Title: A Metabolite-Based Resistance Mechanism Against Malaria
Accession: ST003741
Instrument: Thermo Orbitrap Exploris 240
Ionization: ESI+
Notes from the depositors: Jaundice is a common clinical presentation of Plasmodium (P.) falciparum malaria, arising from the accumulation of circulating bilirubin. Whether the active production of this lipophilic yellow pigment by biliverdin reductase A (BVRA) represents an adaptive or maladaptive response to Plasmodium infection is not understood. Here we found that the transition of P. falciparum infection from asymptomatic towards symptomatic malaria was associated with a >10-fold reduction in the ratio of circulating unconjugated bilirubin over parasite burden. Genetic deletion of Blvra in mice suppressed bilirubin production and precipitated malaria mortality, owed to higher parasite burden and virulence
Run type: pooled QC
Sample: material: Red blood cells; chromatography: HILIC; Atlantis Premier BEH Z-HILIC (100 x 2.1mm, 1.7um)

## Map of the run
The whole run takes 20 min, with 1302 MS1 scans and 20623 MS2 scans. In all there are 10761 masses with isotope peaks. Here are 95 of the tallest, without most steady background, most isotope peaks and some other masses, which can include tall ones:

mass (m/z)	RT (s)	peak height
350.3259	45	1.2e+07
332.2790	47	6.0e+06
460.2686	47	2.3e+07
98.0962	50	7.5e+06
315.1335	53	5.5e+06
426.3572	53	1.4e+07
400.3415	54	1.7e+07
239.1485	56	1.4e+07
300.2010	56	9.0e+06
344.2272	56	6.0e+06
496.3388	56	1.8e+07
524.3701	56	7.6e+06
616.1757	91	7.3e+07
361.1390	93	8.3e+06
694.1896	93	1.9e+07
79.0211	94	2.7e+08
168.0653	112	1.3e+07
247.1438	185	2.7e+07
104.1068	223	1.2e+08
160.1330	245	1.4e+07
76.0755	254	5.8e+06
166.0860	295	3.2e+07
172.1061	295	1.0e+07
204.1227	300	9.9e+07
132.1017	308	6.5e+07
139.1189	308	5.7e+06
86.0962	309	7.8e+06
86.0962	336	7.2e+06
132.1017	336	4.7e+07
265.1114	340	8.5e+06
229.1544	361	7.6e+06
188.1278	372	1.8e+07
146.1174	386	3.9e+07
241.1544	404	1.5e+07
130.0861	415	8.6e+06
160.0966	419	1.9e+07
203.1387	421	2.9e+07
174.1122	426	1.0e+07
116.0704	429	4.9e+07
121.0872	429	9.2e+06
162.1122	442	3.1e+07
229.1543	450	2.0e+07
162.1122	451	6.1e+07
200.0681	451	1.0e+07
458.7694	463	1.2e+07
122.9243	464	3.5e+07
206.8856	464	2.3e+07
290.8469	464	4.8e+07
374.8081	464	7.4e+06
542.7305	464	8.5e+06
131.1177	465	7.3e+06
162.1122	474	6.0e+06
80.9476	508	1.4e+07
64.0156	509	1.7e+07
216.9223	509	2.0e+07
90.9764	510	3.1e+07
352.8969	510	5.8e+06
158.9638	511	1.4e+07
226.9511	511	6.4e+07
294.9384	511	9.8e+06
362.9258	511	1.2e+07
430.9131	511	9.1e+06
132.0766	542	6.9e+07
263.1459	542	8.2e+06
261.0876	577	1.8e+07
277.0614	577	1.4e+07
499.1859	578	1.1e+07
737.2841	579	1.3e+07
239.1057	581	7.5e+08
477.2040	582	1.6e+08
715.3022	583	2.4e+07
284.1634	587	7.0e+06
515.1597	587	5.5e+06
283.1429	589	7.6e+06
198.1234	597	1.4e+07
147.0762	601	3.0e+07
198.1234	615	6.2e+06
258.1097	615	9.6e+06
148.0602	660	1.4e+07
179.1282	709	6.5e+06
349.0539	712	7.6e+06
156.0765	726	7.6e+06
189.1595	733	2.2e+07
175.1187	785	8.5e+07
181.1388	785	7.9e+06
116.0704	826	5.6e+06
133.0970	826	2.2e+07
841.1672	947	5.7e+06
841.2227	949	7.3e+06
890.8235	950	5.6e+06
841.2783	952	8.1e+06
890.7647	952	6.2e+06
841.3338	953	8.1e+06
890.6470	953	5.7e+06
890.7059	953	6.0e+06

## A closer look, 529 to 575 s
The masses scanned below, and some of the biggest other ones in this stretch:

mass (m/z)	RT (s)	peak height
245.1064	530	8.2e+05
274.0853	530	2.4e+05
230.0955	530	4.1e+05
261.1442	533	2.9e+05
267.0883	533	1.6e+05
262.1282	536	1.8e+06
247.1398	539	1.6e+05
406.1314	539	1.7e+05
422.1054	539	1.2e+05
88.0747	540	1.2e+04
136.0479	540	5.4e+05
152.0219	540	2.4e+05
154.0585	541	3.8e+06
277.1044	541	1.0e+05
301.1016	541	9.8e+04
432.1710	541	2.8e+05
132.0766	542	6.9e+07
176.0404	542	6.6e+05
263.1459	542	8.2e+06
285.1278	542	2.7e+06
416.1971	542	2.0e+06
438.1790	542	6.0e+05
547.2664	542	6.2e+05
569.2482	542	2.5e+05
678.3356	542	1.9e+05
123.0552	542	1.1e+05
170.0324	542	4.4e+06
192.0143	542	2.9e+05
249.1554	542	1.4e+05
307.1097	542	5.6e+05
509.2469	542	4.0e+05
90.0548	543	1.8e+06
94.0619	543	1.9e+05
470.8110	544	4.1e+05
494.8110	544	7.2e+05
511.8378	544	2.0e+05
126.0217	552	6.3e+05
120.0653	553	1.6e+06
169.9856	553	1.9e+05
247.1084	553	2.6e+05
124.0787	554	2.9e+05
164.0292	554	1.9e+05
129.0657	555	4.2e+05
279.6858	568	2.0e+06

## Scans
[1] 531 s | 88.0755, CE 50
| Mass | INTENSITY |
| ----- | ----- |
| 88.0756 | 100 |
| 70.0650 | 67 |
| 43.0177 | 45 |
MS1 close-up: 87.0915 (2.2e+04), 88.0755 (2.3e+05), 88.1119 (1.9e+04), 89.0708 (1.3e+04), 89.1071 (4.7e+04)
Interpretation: Precursor loses H2O to 70.0650, C2H7N to 43.0177. Fragments: 70.0650 C4H8N+, 43.0177 C2H3O+. C4H10NO+; most likely C4H9NO as [M+H]+. No structure assigned.
Candidates for C4H9NO [M+H]+, with the chance of each:
- Dimethylacetamide, CC(=O)N(C)C 0.12
- 3-aminobutan-2-one, CC(=O)C(C)N 0.07
- pyrrolidin-3-ol, OC1CCNC1 0.04
- 2-(1-Aziridinyl)ethanol, OCCN1CC1 0.03
- not listed 0.74

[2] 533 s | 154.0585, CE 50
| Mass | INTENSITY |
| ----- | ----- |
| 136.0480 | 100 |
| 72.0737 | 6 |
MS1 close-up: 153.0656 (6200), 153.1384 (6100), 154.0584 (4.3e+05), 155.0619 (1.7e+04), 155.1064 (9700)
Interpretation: Precursor loses H2O to 136.0480. Tentatively Creatine, CN(CC(=O)O)C(=N)N (C4H9N3O2, [M+Na]+). Class: Carboxylic acids and derivatives. A better scan would help confirm this.
Candidates for C4H9N3O2 [M+Na]+, with the chance of each:
- Creatine, CN(CC(=O)O)C(=N)N 0.69
- 2-carbamimidamidopropanoic acid, CC(NC(=N)N)C(=O)O 0.06
- not listed 0.25

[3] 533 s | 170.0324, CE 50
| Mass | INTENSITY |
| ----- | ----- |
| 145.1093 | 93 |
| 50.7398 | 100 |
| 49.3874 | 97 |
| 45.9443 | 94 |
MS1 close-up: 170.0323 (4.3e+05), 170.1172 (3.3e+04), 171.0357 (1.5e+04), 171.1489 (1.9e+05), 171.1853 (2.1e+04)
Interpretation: Appears at about the same time as scan 2, and together they fit one molecule, C4H9N3O2, as [M+Na]+ there and [M+K]+ here. So this ion is probably C4H9KN3O2+.

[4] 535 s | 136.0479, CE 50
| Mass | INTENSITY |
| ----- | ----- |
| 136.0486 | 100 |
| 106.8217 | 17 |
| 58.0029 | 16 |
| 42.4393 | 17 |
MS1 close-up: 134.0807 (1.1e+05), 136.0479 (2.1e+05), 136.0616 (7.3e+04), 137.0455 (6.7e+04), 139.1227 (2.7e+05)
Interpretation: Elutes with scan 2, whose fragments include this mass, so it may be a piece formed before the scan. From this scan alone: Composition C4H7N3NaO+; not identified further. This ion alone may not settle the call.

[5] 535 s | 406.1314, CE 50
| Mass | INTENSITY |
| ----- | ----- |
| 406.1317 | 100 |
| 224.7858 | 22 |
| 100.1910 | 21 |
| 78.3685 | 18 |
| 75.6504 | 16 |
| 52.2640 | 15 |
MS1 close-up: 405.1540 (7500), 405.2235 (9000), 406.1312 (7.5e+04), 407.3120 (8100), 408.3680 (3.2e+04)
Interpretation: Composition C14H25NNaO11+; not identified further. A better scan would help confirm this.

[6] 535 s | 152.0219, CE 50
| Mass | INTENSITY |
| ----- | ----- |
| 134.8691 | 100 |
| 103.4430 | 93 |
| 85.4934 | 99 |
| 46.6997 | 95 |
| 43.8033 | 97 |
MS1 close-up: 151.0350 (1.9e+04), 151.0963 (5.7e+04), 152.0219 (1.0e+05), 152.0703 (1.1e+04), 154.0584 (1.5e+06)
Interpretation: Composition C4H7KN3O+; not identified further. This ion alone may not settle the call. Much of the strong signal is not assigned to this ion.

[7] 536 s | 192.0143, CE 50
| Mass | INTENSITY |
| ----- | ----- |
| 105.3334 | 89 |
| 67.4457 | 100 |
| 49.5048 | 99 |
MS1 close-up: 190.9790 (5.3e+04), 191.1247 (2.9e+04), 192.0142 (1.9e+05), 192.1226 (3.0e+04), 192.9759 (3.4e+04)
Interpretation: Composition C4H8KN3NaO2+; not identified further. This ion alone may not settle the call. Much of the strong signal is not assigned to this ion.

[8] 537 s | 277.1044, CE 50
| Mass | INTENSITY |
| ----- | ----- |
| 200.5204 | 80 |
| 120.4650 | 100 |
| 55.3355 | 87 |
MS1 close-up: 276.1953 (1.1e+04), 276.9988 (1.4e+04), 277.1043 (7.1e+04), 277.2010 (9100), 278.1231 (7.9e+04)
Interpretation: Ion formula probably C10H22KO6+. This ion alone may not settle the call. Much of the strong signal is not assigned to this ion.

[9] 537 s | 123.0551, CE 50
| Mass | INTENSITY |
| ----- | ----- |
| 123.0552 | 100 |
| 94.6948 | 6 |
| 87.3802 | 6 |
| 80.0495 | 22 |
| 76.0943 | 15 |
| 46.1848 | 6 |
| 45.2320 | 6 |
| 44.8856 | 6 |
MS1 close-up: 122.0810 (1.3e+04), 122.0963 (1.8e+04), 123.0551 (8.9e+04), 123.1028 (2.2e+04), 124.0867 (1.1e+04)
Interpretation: Precursor loses HNCO to 80.0495. Composition C6H7N2O+; not identified further. A better scan would help confirm this.

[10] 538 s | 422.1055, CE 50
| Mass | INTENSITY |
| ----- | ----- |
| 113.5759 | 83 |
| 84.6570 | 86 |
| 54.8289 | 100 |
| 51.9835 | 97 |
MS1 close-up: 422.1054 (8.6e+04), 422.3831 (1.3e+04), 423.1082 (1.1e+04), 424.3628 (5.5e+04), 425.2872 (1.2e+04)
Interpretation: Ion formula probably C14H25KNO11+. This ion alone may not settle the call. Much of the strong signal is not assigned to this ion.

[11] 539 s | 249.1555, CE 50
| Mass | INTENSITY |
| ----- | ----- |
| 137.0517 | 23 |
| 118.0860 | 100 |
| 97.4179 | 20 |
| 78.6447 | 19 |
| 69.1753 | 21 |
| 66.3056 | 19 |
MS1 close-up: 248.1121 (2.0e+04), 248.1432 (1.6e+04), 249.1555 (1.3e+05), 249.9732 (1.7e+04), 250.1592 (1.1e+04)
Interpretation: Ion formula probably C9H21N4O4+. A better scan would help confirm this. Much of the strong signal is not assigned to this ion.

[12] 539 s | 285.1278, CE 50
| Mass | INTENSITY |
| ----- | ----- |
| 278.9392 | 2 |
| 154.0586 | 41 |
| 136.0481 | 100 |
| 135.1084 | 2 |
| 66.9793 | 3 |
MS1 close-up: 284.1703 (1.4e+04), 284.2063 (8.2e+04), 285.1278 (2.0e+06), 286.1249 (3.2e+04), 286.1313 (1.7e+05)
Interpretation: Elutes with scan 2, and together they fit one molecule, C4H9N3O2, as [M+Na]+ there and [2M+Na]+ here. So this ion is probably C8H18N6NaO4+.

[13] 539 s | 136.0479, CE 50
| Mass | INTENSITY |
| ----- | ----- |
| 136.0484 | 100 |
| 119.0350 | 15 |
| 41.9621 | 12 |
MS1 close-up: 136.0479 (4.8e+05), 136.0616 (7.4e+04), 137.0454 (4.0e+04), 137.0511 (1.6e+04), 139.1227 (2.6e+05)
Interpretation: Comes out with scan 2, whose fragments include this mass, so it may be a piece broken off in the ion source. From this scan alone: Composition C4H7N3NaO+; not identified further. This ion alone may not settle the call.

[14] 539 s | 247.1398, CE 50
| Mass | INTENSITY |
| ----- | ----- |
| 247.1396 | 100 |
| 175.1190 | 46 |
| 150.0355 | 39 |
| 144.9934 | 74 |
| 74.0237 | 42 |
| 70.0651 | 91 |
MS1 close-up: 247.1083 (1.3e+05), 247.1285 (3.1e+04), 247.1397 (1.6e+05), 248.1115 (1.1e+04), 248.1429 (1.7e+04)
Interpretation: Ion formula probably C9H19N4O4+. A better scan would help confirm this. The spectrum may be mixed.

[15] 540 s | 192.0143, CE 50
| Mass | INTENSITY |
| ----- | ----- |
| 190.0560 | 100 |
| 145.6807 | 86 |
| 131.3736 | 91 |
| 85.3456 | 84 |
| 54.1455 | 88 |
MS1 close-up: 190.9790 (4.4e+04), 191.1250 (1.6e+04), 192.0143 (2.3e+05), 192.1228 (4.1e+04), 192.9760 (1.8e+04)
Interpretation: Composition C4H8KN3NaO2+; not identified further. This ion alone may not settle the call. Much of the strong signal is not assigned to this ion.

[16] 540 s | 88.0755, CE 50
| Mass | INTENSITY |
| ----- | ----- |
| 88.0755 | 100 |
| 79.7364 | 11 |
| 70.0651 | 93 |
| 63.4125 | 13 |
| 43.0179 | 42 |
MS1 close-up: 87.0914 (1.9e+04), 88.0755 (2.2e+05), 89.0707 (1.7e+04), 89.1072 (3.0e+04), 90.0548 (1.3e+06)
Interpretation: Precursor loses H2O to 70.0651, C2H7N to 43.0179. Assigned ions: 70.0651 C4H8N+, 43.0179 C2H3O+. C4H10NO+; most likely C4H9NO as [M+H]+. No structure assigned.
Candidates for C4H9NO [M+H]+, with the chance of each:
- Dimethylacetamide, CC(=O)N(C)C 0.24
- 3-aminobutan-2-one, CC(=O)C(C)N 0.07
- pyrrolidin-3-ol, OC1CCNC1 0.04
- 2-(1-Aziridinyl)ethanol, OCCN1CC1 0.03
- not listed 0.62

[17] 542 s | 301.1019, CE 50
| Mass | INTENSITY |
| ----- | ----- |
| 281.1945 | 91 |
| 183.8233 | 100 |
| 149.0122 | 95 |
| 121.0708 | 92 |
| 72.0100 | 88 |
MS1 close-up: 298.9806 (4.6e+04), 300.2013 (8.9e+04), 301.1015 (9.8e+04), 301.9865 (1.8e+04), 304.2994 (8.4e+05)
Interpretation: Composition C8H18KN6O4+; not identified further. This ion alone may not settle the call. Much of the strong signal is not assigned to this ion.

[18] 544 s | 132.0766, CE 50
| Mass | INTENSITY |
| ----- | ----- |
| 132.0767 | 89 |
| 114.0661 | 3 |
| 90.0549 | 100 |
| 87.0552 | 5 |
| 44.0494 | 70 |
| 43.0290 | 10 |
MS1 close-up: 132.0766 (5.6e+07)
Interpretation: Comes out with scan 2, and the two masses fit one molecule, C4H9N3O2, as [M+Na]+ there and [M+H]+ here. Fragment formulas: 90.0549 C3H8NO2+, 87.0552 C3H7N2O+, 44.0494 C2H6N+. Level 2: Creatine | C4H9N3O2 | [M+H]+ | CN(CC(=O)O)C(=N)N. (Organic acids and derivatives / Carboxylic acids and derivatives)

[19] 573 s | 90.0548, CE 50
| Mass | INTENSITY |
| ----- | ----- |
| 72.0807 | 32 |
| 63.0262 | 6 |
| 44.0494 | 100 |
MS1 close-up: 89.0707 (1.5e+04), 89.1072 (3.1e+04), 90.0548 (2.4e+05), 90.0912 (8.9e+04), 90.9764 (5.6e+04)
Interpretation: This mass peaks at the same time as that of scan 18, whose fragments include this mass, so it may be a piece formed before the scan. From this scan alone: Composition C3H8NO2+; not identified further. Possibly formed in the source.

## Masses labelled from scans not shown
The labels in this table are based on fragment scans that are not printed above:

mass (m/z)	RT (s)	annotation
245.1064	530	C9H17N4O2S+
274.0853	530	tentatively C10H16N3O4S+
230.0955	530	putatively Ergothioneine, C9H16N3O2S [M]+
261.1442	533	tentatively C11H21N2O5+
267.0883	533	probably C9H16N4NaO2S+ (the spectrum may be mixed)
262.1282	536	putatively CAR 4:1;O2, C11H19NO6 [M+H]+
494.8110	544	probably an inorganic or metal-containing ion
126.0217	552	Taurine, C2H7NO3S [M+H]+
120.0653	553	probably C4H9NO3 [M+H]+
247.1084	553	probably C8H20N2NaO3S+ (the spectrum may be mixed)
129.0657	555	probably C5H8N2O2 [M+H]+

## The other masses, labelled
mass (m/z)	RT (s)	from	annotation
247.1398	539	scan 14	tentatively C9H19N4O4+ (the spectrum may be mixed)
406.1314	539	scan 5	probably C14H25NNaO11+
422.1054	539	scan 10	tentatively C14H25KNO11+ (the spectrum may be mixed)
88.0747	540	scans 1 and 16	probably C4H9NO [M+H]+
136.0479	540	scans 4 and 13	probably C4H7N3NaO+
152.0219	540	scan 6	probably C4H7KN3O+ (the spectrum may be mixed)
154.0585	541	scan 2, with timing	probably [M+Na]+ of the molecule that gives 132.0766 (putatively Creatine)
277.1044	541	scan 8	tentatively C10H22KO6+ (the spectrum may be mixed)
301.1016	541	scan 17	probably C8H18KN6O4+ (the spectrum may be mixed), which with 307.1097 fits [M+K]+ of C8H18N6O4
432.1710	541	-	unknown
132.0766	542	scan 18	putatively Creatine, C4H9N3O2 [M+H]+
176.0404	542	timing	probably [M+2Na-H]+ of the molecule that gives 132.0766 (putatively Creatine)
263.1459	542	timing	probably [2M+H]+ of the molecule that gives 132.0766 (putatively Creatine)
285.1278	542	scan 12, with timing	probably [2M+Na]+ of the molecule that gives 132.0766 (putatively Creatine)
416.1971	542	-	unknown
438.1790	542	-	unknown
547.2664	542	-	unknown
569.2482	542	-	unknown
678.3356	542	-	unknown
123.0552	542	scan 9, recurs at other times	probably C6H7N2O+ (perhaps background, or a peak's tail)
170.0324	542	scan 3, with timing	probably [M+K]+ of the molecule that gives 132.0766 (putatively Creatine)
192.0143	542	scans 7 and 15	probably C4H8KN3NaO2+ (the spectrum may be mixed)
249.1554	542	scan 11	tentatively C9H21N4O4+ (the spectrum may be mixed)
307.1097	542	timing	probably [M+2Na-H]+ of the molecule that gives 301.1016 (C8H18N6O4)
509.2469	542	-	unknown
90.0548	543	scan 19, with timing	C3H8NO2+, probably an in-source fragment of the molecule that gives 132.0766 (putatively Creatine)
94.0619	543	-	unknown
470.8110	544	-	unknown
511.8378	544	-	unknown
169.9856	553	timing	probably [M+2Na-H]+ of the molecule that gives 126.0217 (Taurine)
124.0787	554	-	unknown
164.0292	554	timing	probably [M+2Na-H]+ of the molecule that gives 120.0653 (C4H9NO3)
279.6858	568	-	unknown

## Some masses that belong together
- At 541 s, 2 masses probably come from one molecule, C8H18N6O4: 301.1016 [M+K]+ and 307.1097 [M+2Na-H]+.
- At 542 s, 7 masses probably come from one molecule, putatively Creatine (C4H9N3O2): 132.0766 [M+H]+, 154.0585 [M+Na]+, 170.0324 [M+K]+, 176.0404 [M+2Na-H]+, 263.1459 [2M+H]+, 285.1278 [2M+Na]+ and 90.0548 fragment.
- At 552 s, 2 masses probably come from one molecule, Taurine (C2H7NO3S): 126.0217 [M+H]+ and 169.9856 [M+2Na-H]+.
- At 553 s, 2 masses probably come from one molecule, C4H9NO3: 120.0653 [M+H]+ and 164.0292 [M+2Na-H]+.